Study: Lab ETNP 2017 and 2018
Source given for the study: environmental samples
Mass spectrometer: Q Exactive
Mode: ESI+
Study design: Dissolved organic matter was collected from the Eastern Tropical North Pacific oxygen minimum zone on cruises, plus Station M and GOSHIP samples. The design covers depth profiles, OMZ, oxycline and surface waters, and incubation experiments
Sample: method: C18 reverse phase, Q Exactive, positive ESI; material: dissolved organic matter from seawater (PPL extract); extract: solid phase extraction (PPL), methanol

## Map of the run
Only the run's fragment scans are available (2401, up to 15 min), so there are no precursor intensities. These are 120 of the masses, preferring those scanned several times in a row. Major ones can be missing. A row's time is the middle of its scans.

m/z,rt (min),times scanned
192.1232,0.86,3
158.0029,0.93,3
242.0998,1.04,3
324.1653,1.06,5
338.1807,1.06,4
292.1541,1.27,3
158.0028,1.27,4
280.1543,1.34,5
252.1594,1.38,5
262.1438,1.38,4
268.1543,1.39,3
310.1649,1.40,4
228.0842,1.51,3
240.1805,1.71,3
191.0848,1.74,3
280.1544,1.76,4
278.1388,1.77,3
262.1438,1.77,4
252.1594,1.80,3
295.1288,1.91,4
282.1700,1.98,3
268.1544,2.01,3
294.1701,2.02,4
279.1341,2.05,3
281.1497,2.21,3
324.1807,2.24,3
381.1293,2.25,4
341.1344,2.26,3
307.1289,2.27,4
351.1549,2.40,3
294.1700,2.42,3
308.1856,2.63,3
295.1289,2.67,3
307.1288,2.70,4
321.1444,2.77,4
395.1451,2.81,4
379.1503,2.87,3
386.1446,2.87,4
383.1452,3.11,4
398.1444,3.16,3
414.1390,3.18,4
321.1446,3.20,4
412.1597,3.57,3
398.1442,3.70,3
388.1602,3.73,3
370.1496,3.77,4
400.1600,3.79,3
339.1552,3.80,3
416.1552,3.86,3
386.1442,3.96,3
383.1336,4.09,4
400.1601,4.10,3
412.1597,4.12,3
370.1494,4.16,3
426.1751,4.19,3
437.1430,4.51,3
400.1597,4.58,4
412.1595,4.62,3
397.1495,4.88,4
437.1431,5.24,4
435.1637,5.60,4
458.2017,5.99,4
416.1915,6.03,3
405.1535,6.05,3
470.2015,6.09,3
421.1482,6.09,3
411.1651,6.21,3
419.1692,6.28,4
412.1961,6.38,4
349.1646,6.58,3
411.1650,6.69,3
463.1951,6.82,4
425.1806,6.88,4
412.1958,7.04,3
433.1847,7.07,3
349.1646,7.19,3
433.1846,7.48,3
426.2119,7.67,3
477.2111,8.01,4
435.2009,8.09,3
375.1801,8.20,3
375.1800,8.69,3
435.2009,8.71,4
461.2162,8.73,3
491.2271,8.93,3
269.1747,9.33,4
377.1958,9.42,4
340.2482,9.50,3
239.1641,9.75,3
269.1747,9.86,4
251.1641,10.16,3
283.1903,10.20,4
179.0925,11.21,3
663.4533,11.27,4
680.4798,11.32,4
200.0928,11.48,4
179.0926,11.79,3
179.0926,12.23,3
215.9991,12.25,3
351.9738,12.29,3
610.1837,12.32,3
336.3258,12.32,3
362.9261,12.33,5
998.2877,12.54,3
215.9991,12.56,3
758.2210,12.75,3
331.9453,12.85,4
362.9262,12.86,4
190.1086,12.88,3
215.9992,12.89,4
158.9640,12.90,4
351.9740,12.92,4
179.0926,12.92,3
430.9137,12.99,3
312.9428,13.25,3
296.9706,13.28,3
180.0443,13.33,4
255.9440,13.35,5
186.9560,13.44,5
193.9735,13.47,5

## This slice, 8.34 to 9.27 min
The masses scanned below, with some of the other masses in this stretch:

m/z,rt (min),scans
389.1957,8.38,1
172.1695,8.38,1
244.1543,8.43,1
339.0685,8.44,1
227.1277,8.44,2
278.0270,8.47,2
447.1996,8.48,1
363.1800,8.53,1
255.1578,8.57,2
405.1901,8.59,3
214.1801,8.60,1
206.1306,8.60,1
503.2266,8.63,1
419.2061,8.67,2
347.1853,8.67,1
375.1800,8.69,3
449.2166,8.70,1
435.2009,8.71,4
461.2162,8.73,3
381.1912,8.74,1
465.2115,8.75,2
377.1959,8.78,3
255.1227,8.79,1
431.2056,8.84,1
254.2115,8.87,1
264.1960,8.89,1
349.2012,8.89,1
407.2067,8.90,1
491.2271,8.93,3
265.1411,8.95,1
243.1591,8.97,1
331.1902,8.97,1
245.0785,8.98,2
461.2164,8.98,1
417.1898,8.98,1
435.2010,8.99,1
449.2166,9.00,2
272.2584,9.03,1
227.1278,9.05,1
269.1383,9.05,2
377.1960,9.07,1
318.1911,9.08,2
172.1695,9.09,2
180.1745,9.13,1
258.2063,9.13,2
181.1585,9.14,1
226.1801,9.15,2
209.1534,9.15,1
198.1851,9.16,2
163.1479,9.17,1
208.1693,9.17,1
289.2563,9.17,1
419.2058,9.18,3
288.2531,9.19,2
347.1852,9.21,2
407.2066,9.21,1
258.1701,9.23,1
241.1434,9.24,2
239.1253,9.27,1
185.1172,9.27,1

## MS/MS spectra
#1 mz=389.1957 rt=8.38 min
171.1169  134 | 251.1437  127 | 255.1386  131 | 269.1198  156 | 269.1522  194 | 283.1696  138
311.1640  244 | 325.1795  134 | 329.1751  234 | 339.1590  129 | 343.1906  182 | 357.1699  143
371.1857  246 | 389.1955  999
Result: The ion is C22H29O6+. (p = 1.00).
Assigned peaks:
  389.1955 C22H29O6+ (precursor)
  371.1857 C22H27O5+ (H2O lost)
  357.1699 C21H25O5+ (CH4O lost)
  343.1906 C21H27O4+ (CH2O2 lost)
  339.1590 C21H23O4+
  329.1751 C20H25O4+ (C2H4O2 lost)
  325.1795 C21H25O3+ (CH2O2 + H2O lost)
  311.1640 C20H23O3+ (C2H6O3 lost)
  283.1696 C19H23O2+ (C3H6O4 lost)
  255.1386 C17H19O2+ (C5H10O4 lost)
  251.1437 C18H19O+ (C4H10O5 lost)
  171.1169 C13H15+

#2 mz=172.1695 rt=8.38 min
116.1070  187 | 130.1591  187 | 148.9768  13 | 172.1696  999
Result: C10H22NO+; most likely C10H21NO as [M+H]+. No structure assigned. (p = 0.98).
Possible structures for C10H21NO [M+H]+ (probability):
  N,N-Dibutylacetamide, CCCCN(CCCC)C(C)=O: 17%
  other: 83%
Assigned peaks:
  172.1696 C10H22NO+ (precursor)
  130.1591 C8H20N+ (C2H2O lost)
  116.1070 C6H14NO+ (C4H8 lost)

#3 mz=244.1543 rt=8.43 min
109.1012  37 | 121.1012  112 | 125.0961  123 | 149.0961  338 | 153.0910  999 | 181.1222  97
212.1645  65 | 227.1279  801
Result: The ion is C12H22NO4+. (p = 1.00).
Assigned peaks:
  227.1279 C12H19O4+ (NH3 lost)
  181.1222 C11H17O2+ (CH5NO2 lost)
  153.0910 C9H13O2+ (C3H9NO2 lost)
  149.0961 C10H13O+
  125.0961 C8H13O+ (C4H9NO3 lost)
  121.1012 C9H13+ (C3H9NO4 lost)

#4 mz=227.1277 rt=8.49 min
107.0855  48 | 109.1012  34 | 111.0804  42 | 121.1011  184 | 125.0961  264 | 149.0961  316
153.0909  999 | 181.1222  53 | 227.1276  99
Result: The ion is C12H19O4+. (p = 1.00).
Assigned peaks:
  227.1276 C12H19O4+ (precursor)
  181.1222 C11H17O2+ (CH2O2 lost)
  153.0909 C9H13O2+ (C3H6O2 lost)
  149.0961 C10H13O+ (C2H6O3 lost)
  125.0961 C8H13O+ (C4H6O3 lost)
  121.1011 C9H13+ (C3H6O4 lost)
  111.0804 C7H11O+ (C5H8O3 lost)
  107.0855 C8H11+ (C4H8O4 lost)

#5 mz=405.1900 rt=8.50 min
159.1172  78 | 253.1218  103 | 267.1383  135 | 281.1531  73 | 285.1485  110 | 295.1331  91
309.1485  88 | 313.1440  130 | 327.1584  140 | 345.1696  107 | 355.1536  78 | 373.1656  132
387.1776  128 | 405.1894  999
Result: The ion is C22H29O7+. (p = 1.00).
Assigned peaks:
  405.1894 C22H29O7+ (precursor)
  373.1656 C21H25O6+ (CH4O lost)
  355.1536 C21H23O5+
  345.1696 C20H25O5+ (C2H4O2 lost)
  327.1584 C20H23O4+ (C2H6O3 lost)
  313.1440 C19H21O4+ (C3H8O3 lost)
  309.1485 C20H21O3+
  295.1331 C19H19O3+
  285.1485 C18H21O3+ (C4H8O4 lost)
  281.1531 C19H21O2+ (C3H8O5 lost)
  267.1383 C18H19O2+ (C4H10O5 lost)
  253.1218 C17H17O2+ (C5H12O5 lost)
  159.1172 C12H15+

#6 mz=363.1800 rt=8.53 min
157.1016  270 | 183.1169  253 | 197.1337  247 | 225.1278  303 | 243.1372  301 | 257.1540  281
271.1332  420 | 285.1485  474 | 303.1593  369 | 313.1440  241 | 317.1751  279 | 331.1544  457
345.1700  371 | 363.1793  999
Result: C20H27O6+; most likely C20H26O6 as [M+H]+. No structure assigned. (p = 0.90).
Assigned peaks:
  363.1793 C20H27O6+ (precursor)
  345.1700 C20H25O5+ (H2O lost)
  331.1544 C19H23O5+ (CH4O lost)
  317.1751 C19H25O4+ (CH2O2 lost)
  313.1440 C19H21O4+
  303.1593 C18H23O4+ (C2H4O2 lost)
  285.1485 C18H21O3+ (C2H6O3 lost)
  271.1332 C17H19O3+ (C3H8O3 lost)
  257.1540 C17H21O2+ (C3H6O4 lost)
  243.1372 C16H19O2+ (C4H8O4 lost)
  225.1278 C16H17O+ (C4H10O5 lost)
  183.1169 C14H15+ (C6H12O6 lost)
  157.1016 C12H13+

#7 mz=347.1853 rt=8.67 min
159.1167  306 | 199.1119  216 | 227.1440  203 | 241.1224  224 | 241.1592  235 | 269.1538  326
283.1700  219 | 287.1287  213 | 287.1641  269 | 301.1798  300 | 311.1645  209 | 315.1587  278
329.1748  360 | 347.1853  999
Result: The ion is C20H27O5+. (p = 1.00).
Assigned peaks:
  347.1853 C20H27O5+ (precursor)
  329.1748 C20H25O4+ (H2O lost)
  315.1587 C19H23O4+ (CH4O lost)
  311.1645 C20H23O3+ (2 H2O lost)
  301.1798 C19H25O3+ (CH2O2 lost)
  287.1641 C18H23O3+ (C2H4O2 lost)
  287.1287 C17H19O4+ (C3H8O lost)
  283.1700 C19H23O2+ (CH2O2 + H2O lost)
  269.1538 C18H21O2+ (C2H6O3 lost)
  241.1592 C17H21O+ (C3H6O4 lost)
  241.1224 C16H17O2+ (C4H10O3 lost)
  227.1440 C16H19O+ (C4H8O4 lost)
  199.1119 C14H15O+ (C6H12O4 lost)
  159.1167 C12H15+ (C8H12O5 lost)

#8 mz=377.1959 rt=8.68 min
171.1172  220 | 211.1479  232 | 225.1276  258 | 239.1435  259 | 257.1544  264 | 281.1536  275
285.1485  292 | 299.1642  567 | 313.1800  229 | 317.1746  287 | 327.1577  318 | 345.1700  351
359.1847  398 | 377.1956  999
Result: C21H29O6+; most likely C21H28O6 as [M+H]+. No structure assigned. (p = 0.91).
Assigned peaks:
  377.1956 C21H29O6+ (precursor)
  359.1847 C21H27O5+ (H2O lost)
  345.1700 C20H25O5+ (CH4O lost)
  317.1746 C19H25O4+ (C2H4O2 lost)
  313.1800 C20H25O3+ (CH2O2 + H2O lost)
  299.1642 C19H23O3+ (C2H6O3 lost)
  285.1485 C18H21O3+ (C3H8O3 lost)
  281.1536 C19H21O2+
  257.1544 C17H21O2+ (C4H8O4 lost)
  239.1435 C17H19O+ (C4H10O5 lost)
  225.1276 C16H17O+ (C5H12O5 lost)
  211.1479 C16H19+ (C5H10O6 lost)
  171.1172 C13H15+

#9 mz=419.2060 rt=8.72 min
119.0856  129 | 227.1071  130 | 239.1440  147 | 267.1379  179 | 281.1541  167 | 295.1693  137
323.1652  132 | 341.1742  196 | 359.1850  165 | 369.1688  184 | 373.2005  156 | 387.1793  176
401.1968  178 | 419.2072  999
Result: The ion is C23H31O7+. (p = 0.99).
Assigned peaks:
  419.2072 C23H31O7+ (precursor)
  401.1968 C23H29O6+ (H2O lost)
  387.1793 C22H27O6+ (CH4O lost)
  373.2005 C22H29O5+ (CH2O2 lost)
  369.1688 C22H25O5+
  359.1850 C21H27O5+ (C2H4O2 lost)
  341.1742 C21H25O4+ (C2H6O3 lost)
  323.1652 C21H23O3+
  295.1693 C20H23O2+ (C3H8O5 lost)
  281.1541 C19H21O2+ (C4H10O5 lost)
  267.1379 C18H19O2+ (C5H12O5 lost)
  239.1440 C17H19O+ (C6H12O6 lost)
  227.1071 C15H15O2+ (C8H16O5 lost)
  119.0856 C9H11+

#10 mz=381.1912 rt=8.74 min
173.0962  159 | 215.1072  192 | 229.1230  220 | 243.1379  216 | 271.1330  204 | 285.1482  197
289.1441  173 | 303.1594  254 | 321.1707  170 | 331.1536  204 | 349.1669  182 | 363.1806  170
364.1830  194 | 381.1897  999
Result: C20H29O7+; most likely C20H28O7 as [M+H]+. No structure assigned. (p = 0.92).
Assigned peaks:
  381.1897 C20H29O7+ (precursor)
  363.1806 C20H27O6+ (H2O lost)
  331.1536 C19H23O5+
  321.1707 C18H25O5+ (C2H4O2 lost)
  303.1594 C18H23O4+ (C2H6O3 lost)
  289.1441 C17H21O4+ (C3H8O3 lost)
  285.1482 C18H21O3+
  271.1330 C17H19O3+
  243.1379 C16H19O2+ (C4H10O5 lost)
  229.1230 C15H17O2+ (C5H12O5 lost)
  215.1072 C14H15O2+ (C6H14O5 lost)
  173.0962 C12H13O+

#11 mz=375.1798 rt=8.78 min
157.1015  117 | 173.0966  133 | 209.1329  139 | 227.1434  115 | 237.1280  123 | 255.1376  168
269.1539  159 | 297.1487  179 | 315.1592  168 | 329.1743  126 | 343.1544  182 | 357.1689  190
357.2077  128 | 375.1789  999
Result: The ion is C21H27O6+. (p = 1.00).
Assigned peaks:
  375.1789 C21H27O6+ (precursor)
  357.1689 C21H25O5+ (H2O lost)
  343.1544 C20H23O5+ (CH4O lost)
  329.1743 C20H25O4+ (CH2O2 lost)
  315.1592 C19H23O4+ (C2H4O2 lost)
  297.1487 C19H21O3+ (C2H6O3 lost)
  269.1539 C18H21O2+ (C3H6O4 lost)
  255.1376 C17H19O2+ (C4H8O4 lost)
  237.1280 C17H17O+ (C4H10O5 lost)
  227.1434 C16H19O+ (C5H8O5 lost)
  209.1329 C16H17+ (C5H10O6 lost)
  173.0966 C12H13O+
  157.1015 C12H13+

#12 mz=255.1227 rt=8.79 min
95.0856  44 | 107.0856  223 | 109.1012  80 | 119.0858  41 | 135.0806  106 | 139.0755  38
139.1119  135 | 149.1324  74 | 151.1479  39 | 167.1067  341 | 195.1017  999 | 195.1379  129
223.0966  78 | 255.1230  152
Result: C13H19O5+; most likely C13H18O5 as [M+H]+. No structure assigned. (p = 0.92).
Possible structures for C13H18O5 [M+H]+ (probability):
  CCCCCC1=C(OC)C(=CC(=O)OC)OC1=O: 6%
  COC(=O)C12CCC(C(=O)OC)(C1)C(C)(C)C2=O: 5%
  COC(=O)C1(C)CC2(C)CC(C)(C1)C(=O)OC2=O: 5%
  COC(=O)CC1=C(C)CCC(C)(C(=O)OC)C1=O: 4%
  other: 80%
Assigned peaks:
  255.1230 C13H19O5+ (precursor)
  223.0966 C12H15O4+ (CH4O lost)
  195.1017 C11H15O3+ (C2H4O2 lost)
  167.1067 C10H15O2+ (C3H4O3 lost)
  149.1324 C11H17+ (C2H2O5 lost)
  139.1119 C9H15O+ (C4H4O4 lost)
  135.0806 C9H11O+ (C4H8O4 lost)
  119.0858 C9H11+ (C4H8O5 lost)
  109.1012 C8H13+ (C5H6O5 lost)
  107.0856 C8H11+ (C5H8O5 lost)
  95.0856 C7H11+ (C6H8O5 lost)

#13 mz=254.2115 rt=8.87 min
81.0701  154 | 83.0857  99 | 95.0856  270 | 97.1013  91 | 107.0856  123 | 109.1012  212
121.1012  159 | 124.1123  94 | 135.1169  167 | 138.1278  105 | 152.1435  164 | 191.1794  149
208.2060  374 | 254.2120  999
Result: The ion is C15H28NO2+. (p = 0.99).
Assigned peaks:
  254.2120 C15H28NO2+ (precursor)
  208.2060 C14H26N+ (CH2O2 lost)
  191.1794 C14H23+ (CH5NO2 lost)
  152.1435 C10H18N+ (C5H10O2 lost)
  138.1278 C9H16N+ (C6H12O2 lost)
  135.1169 C10H15+ (C5H13NO2 lost)
  124.1123 C8H14N+ (C7H14O2 lost)
  121.1012 C9H13+ (C6H15NO2 lost)
  109.1012 C8H13+ (C7H15NO2 lost)
  107.0856 C8H11+ (C7H17NO2 lost)
  97.1013 C7H13+ (C8H15NO2 lost)
  95.0856 C7H11+ (C8H17NO2 lost)
  83.0857 C6H11+ (C9H17NO2 lost)
  81.0701 C6H9+ (C9H19NO2 lost)

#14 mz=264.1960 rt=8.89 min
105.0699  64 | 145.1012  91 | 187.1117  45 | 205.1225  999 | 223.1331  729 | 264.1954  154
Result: The ion is C16H26NO2+. (p = 0.96).
Assigned peaks:
  264.1954 C16H26NO2+ (precursor)
  205.1225 C13H17O2+ (C3H9N lost)
  187.1117 C13H15O+
  145.1012 C11H13+ (C5H13NO2 lost)
  105.0699 C8H9+ (C8H17NO2 lost)

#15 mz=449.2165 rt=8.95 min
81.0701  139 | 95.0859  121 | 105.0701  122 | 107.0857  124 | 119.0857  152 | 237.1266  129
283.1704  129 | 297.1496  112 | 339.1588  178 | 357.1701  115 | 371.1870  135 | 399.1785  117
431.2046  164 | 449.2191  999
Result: The ion is C24H33O8+. (p = 0.99).
Assigned peaks:
  449.2191 C24H33O8+ (precursor)
  357.1701 C21H25O5+ (C3H8O3 lost)
  339.1588 C21H23O4+
  237.1266 C17H17O+
  119.0857 C9H11+
  107.0857 C8H11+
  105.0701 C8H9+
  95.0859 C7H11+
  81.0701 C6H9+

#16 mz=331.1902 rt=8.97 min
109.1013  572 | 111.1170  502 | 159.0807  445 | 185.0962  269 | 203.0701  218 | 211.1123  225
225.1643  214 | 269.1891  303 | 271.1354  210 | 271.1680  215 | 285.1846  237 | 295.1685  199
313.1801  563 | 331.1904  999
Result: The ion is C20H27O4+. (p = 1.00).
Assigned peaks:
  331.1904 C20H27O4+ (precursor)
  313.1801 C20H25O3+ (H2O lost)
  295.1685 C20H23O2+ (2 H2O lost)
  285.1846 C19H25O2+ (CH2O2 lost)
  269.1891 C19H25O+ (CH2O3 lost)
  225.1643 C17H21+ (C3H6O4 lost)
  211.1123 C15H15O+ (C5H12O3 lost)
  203.0701 C12H11O3+ (C8H16O lost)
  185.0962 C13H13O+ (C7H14O3 lost)
  159.0807 C11H11O+ (C9H16O3 lost)
  111.1170 C8H15+
  109.1013 C8H13+

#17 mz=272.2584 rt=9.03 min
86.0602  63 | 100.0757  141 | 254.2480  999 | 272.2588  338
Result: C16H34NO2+; most likely C16H33NO2 as [M+H]+. No structure assigned. (p = 0.81).
Possible structures for C16H33NO2 [M+H]+ (probability):
  CCCCCCCCCCCCN1CCOC(O)C1 (in silico): 11%
  other: 89%
Assigned peaks:
  272.2588 C16H34NO2+ (precursor)
  254.2480 C16H32NO+ (H2O lost)
  100.0757 C5H10NO+ (C11H24O lost)
  86.0602 C4H8NO+ (C12H26O lost)

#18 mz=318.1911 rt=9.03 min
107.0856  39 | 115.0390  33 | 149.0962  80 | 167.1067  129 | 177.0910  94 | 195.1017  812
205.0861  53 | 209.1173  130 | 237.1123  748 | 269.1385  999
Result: C15H28NO6+; most likely C15H24O6 as [M+NH4]+. No structure assigned. (p = 0.99).
Assigned peaks:
  269.1385 C14H21O5+
  237.1123 C13H17O4+
  209.1173 C12H17O3+
  205.0861 C12H13O3+
  167.1067 C10H15O2+ (C5H13NO4 lost)
  149.0962 C10H13O+

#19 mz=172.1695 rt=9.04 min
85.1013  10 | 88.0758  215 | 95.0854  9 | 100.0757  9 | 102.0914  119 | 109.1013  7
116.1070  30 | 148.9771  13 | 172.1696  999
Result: C10H22NO+; most likely C10H21NO as [M+H]+. No structure assigned. (p = 1.00).
Possible structures for C10H21NO [M+H]+ (probability):
  Decanamide, CCCCCCCCCC(N)=O: 20%
  other: 80%
Assigned peaks:
  172.1696 C10H22NO+ (precursor)
  116.1070 C6H14NO+ (C4H8 lost)
  102.0914 C5H12NO+ (C5H10 lost)
  100.0757 C5H10NO+ (C5H12 lost)
  88.0758 C4H10NO+ (C6H12 lost)
  85.1013 C6H13+ (C4H9NO lost)

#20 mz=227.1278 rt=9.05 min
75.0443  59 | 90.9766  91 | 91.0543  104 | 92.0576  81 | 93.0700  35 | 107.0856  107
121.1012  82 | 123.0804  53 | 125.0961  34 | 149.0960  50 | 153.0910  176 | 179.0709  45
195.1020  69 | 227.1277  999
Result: C12H19O4+; most likely C12H18O4 as [M+H]+. No structure assigned. (p = 0.83).
Assigned peaks:
  227.1277 C12H19O4+ (precursor)
  195.1020 C11H15O3+ (CH4O lost)
  179.0709 C10H11O3+
  153.0910 C9H13O2+ (C3H6O2 lost)
  149.0960 C10H13O+ (C2H6O3 lost)
  125.0961 C8H13O+ (C4H6O3 lost)
  123.0804 C8H11O+ (C4H8O3 lost)
  121.1012 C9H13+ (C3H6O4 lost)
  107.0856 C8H11+ (C4H8O4 lost)
  93.0700 C7H9+ (C5H10O4 lost)
  91.0543 C7H7+ (C5H12O4 lost)
  75.0443 C3H7O2+ (C9H12O2 lost)

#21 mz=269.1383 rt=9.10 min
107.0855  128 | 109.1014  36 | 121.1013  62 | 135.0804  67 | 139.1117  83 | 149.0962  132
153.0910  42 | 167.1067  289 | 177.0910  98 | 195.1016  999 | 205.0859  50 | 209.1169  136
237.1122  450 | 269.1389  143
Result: The ion is C14H21O5+. (p = 1.00).
Assigned peaks:
  269.1389 C14H21O5+ (precursor)
  237.1122 C13H17O4+ (CH4O lost)
  209.1169 C12H17O3+ (C2H4O2 lost)
  205.0859 C12H13O3+
  195.1016 C11H15O3+ (C3H6O2 lost)
  177.0910 C11H13O2+ (C3H8O3 lost)
  167.1067 C10H15O2+ (C4H6O3 lost)
  153.0910 C9H13O2+ (C5H8O3 lost)
  149.0962 C10H13O+ (C4H8O4 lost)
  139.1117 C9H15O+ (C5H6O4 lost)
  135.0804 C9H11O+ (C5H10O4 lost)
  121.1013 C9H13+ (C5H8O5 lost)
  107.0855 C8H11+ (C6H10O5 lost)

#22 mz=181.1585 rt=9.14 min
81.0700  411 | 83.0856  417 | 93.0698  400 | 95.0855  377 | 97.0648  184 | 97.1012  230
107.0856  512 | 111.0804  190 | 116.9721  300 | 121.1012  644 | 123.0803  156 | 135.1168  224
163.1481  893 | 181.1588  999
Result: The ion is C12H21O+. (p = 1.00).
Assigned peaks:
  181.1588 C12H21O+ (precursor)
  163.1481 C12H19+ (H2O lost)
  135.1168 C10H15+ (C2H6O lost)
  123.0803 C8H11O+ (C4H10 lost)
  121.1012 C9H13+ (C3H8O lost)
  111.0804 C7H11O+ (C5H10 lost)
  107.0856 C8H11+ (C4H10O lost)
  97.1012 C7H13+ (C5H8O lost)
  97.0648 C6H9O+ (C6H12 lost)
  95.0855 C7H11+ (C5H10O lost)
  93.0698 C7H9+ (C5H12O lost)
  83.0856 C6H11+ (C6H10O lost)
  81.0700 C6H9+ (C6H12O lost)

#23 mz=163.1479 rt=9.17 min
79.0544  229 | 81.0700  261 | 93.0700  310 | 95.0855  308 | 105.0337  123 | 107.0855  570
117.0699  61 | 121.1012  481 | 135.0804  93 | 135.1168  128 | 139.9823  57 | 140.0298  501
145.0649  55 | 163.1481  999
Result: The ion is C12H19+. Possibly formed in the source. (p = 1.00).
Assigned peaks:
  163.1481 C12H19+ (precursor)
  135.1168 C10H15+ (C2H4 lost)
  121.1012 C9H13+ (C3H6 lost)
  107.0855 C8H11+ (C4H8 lost)
  95.0855 C7H11+ (C5H8 lost)
  93.0700 C7H9+ (C5H10 lost)
  81.0700 C6H9+ (C6H10 lost)
  79.0544 C6H7+ (C6H12 lost)

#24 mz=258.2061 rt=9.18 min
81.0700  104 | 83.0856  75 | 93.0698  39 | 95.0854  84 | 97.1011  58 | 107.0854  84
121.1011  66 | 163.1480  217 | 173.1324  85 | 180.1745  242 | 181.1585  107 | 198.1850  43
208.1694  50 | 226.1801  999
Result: The ion is C14H28NO3+. (p = 1.00). Class: Fatty Acyls.
Assigned peaks:
  226.1801 C13H24NO2+ (CH4O lost)
  208.1694 C13H22NO+
  198.1850 C12H24NO+ (C2H4O2 lost)
  181.1585 C12H21O+ (C2H7NO2 lost)
  180.1745 C12H22N+ (C2H6O3 lost)
  173.1324 C13H17+
  163.1480 C12H19+
  121.1011 C9H13+
  107.0854 C8H11+
  97.1011 C7H13+ (C7H15NO3 lost)
  95.0854 C7H11+ (C7H17NO3 lost)
  83.0856 C6H11+ (C8H17NO3 lost)
  81.0700 C6H9+ (C8H19NO3 lost)

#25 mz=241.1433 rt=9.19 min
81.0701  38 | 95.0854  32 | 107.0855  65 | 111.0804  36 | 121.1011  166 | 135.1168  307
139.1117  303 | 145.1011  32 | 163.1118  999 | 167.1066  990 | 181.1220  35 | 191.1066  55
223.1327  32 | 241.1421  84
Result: The ion is C13H21O4+. (p = 1.00).
Assigned peaks:
  241.1421 C13H21O4+ (precursor)
  191.1066 C12H15O2+
  167.1066 C10H15O2+ (C3H6O2 lost)
  163.1118 C11H15O+ (C2H6O3 lost)
  139.1117 C9H15O+ (C4H6O3 lost)
  135.1168 C10H15+ (C3H6O4 lost)
  121.1011 C9H13+ (C4H8O4 lost)
  107.0855 C8H11+ (C5H10O4 lost)

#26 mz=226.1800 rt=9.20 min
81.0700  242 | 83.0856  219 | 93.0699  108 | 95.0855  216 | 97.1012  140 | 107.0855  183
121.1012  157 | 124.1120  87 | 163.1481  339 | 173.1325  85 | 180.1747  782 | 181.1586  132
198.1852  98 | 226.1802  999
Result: Level 3: related to the [M+H-H2O]+ ion of Brassylic acid, O=C(O)CCCCCCCCCCCC(=O)O, with +HN -O (-0.9840 Da). That gives C13H24NO2+. Likely change: O replaced by NH (such as acid to amide). Treat the relationship as a lead only.
Assigned peaks:
  226.1802 C13H24NO2+ (precursor)
  181.1586 C12H21O+ (CH3NO lost)
  180.1747 C12H22N+ (CH2O2 lost)
  173.1325 C13H17+ (2 H2O + NH3 lost)
  163.1481 C12H19+ (CH5NO2 lost)
  124.1120 C8H14N+ (C5H10O2 lost)
  121.1012 C9H13+ (C4H11NO2 lost)
  107.0855 C8H11+ (C5H13NO2 lost)
  97.1012 C7H13+ (C6H11NO2 lost)
  95.0855 C7H11+ (C6H13NO2 lost)
  93.0699 C7H9+ (C6H15NO2 lost)
  83.0856 C6H11+ (C7H13NO2 lost)
  81.0700 C6H9+ (C7H15NO2 lost)

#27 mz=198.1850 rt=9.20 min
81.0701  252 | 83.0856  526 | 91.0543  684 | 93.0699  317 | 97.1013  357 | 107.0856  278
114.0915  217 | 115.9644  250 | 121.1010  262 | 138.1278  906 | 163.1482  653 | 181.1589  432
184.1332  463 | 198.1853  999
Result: The ion is C12H24NO+. (p = 1.00).
Assigned peaks:
  198.1853 C12H24NO+ (precursor)
  181.1589 C12H21O+ (NH3 lost)
  163.1482 C12H19+ (H2O + NH3 lost)
  138.1278 C9H16N+ (C3H8O lost)
  121.1010 C9H13+
  114.0915 C6H12NO+ (C6H12 lost)
  107.0856 C8H11+
  97.1013 C7H13+ (C5H11NO lost)
  93.0699 C7H9+
  91.0543 C7H7+
  83.0856 C6H11+ (C6H13NO lost)
  81.0701 C6H9+ (C6H15NO lost)

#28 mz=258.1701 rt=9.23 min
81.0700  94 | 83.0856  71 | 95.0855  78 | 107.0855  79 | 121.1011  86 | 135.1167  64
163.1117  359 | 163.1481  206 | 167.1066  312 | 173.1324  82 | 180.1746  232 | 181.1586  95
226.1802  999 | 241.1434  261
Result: Tentative composition C13H24NO4+. (p = 0.86).
Assigned peaks:
  241.1434 C13H21O4+ (NH3 lost)
  181.1586 C12H21O+ (CH3NO3 lost)
  180.1746 C12H22N+ (CH2O4 lost)
  167.1066 C10H15O2+ (C3H9NO2 lost)
  163.1481 C12H19+ (CH5NO4 lost)
  163.1117 C11H15O+
  135.1167 C10H15+ (C3H9NO4 lost)
  121.1011 C9H13+ (C4H11NO4 lost)
  107.0855 C8H11+ (C5H13NO4 lost)
  95.0855 C7H11+ (C6H13NO4 lost)
  83.0856 C6H11+ (C7H13NO4 lost)
  81.0700 C6H9+ (C7H15NO4 lost)

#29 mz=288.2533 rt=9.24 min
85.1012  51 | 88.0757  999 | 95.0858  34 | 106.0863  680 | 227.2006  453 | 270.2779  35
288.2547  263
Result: C16H33NO3, seen as [M+H]+. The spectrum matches Lauryl diethanolamide, CCCCCCCCCCCC(=O)N(CCO)CCO (MSI level 2). Chain, branch and double-bond positions are not determined.
Assigned peaks:
  288.2547 C16H34NO3+ (precursor)
  227.2006 C14H27O2+ (C2H7NO lost)
  106.0863 C4H12NO2+ (C12H22O lost)
  95.0858 C7H11+
  88.0757 C4H10NO+
  85.1012 C6H13+

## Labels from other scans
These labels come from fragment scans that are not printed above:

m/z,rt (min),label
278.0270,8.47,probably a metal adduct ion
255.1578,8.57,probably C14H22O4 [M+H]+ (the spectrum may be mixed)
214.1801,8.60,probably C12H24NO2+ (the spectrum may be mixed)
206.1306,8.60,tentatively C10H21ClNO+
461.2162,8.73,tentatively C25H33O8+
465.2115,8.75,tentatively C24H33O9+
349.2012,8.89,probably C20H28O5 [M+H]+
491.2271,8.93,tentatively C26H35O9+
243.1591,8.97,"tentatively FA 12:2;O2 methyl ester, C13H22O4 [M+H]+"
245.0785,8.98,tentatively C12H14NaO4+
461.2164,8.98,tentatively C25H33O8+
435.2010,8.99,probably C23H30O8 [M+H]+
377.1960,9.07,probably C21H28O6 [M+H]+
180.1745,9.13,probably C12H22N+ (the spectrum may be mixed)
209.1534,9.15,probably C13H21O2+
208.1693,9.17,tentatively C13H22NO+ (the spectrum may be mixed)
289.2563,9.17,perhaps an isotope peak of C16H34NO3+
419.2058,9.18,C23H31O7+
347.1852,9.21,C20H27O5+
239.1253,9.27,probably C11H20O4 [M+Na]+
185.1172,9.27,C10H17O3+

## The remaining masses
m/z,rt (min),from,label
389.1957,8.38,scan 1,C22H29O6+
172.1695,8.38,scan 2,probably C10H21NO [M+H]+
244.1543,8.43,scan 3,C12H22NO4+
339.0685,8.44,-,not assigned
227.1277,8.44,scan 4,C12H19O4+
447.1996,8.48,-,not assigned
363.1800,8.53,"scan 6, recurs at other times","probably C20H26O6 [M+H]+ (perhaps background, or a peak's tail)"
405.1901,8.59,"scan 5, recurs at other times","C22H29O7+ (perhaps background, or a peak's tail)"
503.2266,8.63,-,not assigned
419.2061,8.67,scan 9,C23H31O7+
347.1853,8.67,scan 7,C20H27O5+
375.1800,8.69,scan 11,C21H27O6+
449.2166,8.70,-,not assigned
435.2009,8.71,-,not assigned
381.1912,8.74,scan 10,probably C20H28O7 [M+H]+
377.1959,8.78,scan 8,probably C21H28O6 [M+H]+
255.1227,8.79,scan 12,probably C13H18O5 [M+H]+
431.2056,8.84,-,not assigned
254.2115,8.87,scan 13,C15H28NO2+
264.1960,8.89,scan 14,C16H26NO2+
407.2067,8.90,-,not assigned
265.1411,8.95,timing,probably [M+Na]+ of the molecule that gives 243.1591 (tentatively FA 12:2;O2 methyl ester)
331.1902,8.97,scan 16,C20H27O4+
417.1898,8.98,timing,probably [M+H-H2O]+ of the molecule that gives 435.2010 (C23H30O8)
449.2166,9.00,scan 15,C24H33O8+
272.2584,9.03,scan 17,probably C16H33NO2 [M+H]+
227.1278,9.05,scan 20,probably C12H18O4 [M+H]+
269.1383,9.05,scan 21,C14H21O5+
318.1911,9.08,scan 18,probably C15H24O6 [M+NH4]+
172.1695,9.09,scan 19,probably C10H21NO [M+H]+
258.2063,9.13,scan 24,C14H28NO3+
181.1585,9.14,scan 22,C12H21O+
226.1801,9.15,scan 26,C13H24NO2+
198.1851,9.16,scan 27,C12H24NO+
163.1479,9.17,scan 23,C12H19+
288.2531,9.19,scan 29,"putatively Lauryl diethanolamide or an isomer, C16H33NO3 [M+H]+, usually a lab contaminant"
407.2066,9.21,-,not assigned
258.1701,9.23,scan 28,tentatively C13H24NO4+
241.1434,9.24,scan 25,C13H21O4+

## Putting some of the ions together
- At 8.97 min, 2 masses probably come from one molecule, tentatively FA 12:2;O2 methyl ester (C13H22O4): 243.1591 [M+H]+ and 265.1411 [M+Na]+.
- At 8.99 min, 2 masses probably come from one molecule, C23H30O8: 435.2010 [M+H]+ and 417.1898 [M+H-H2O]+.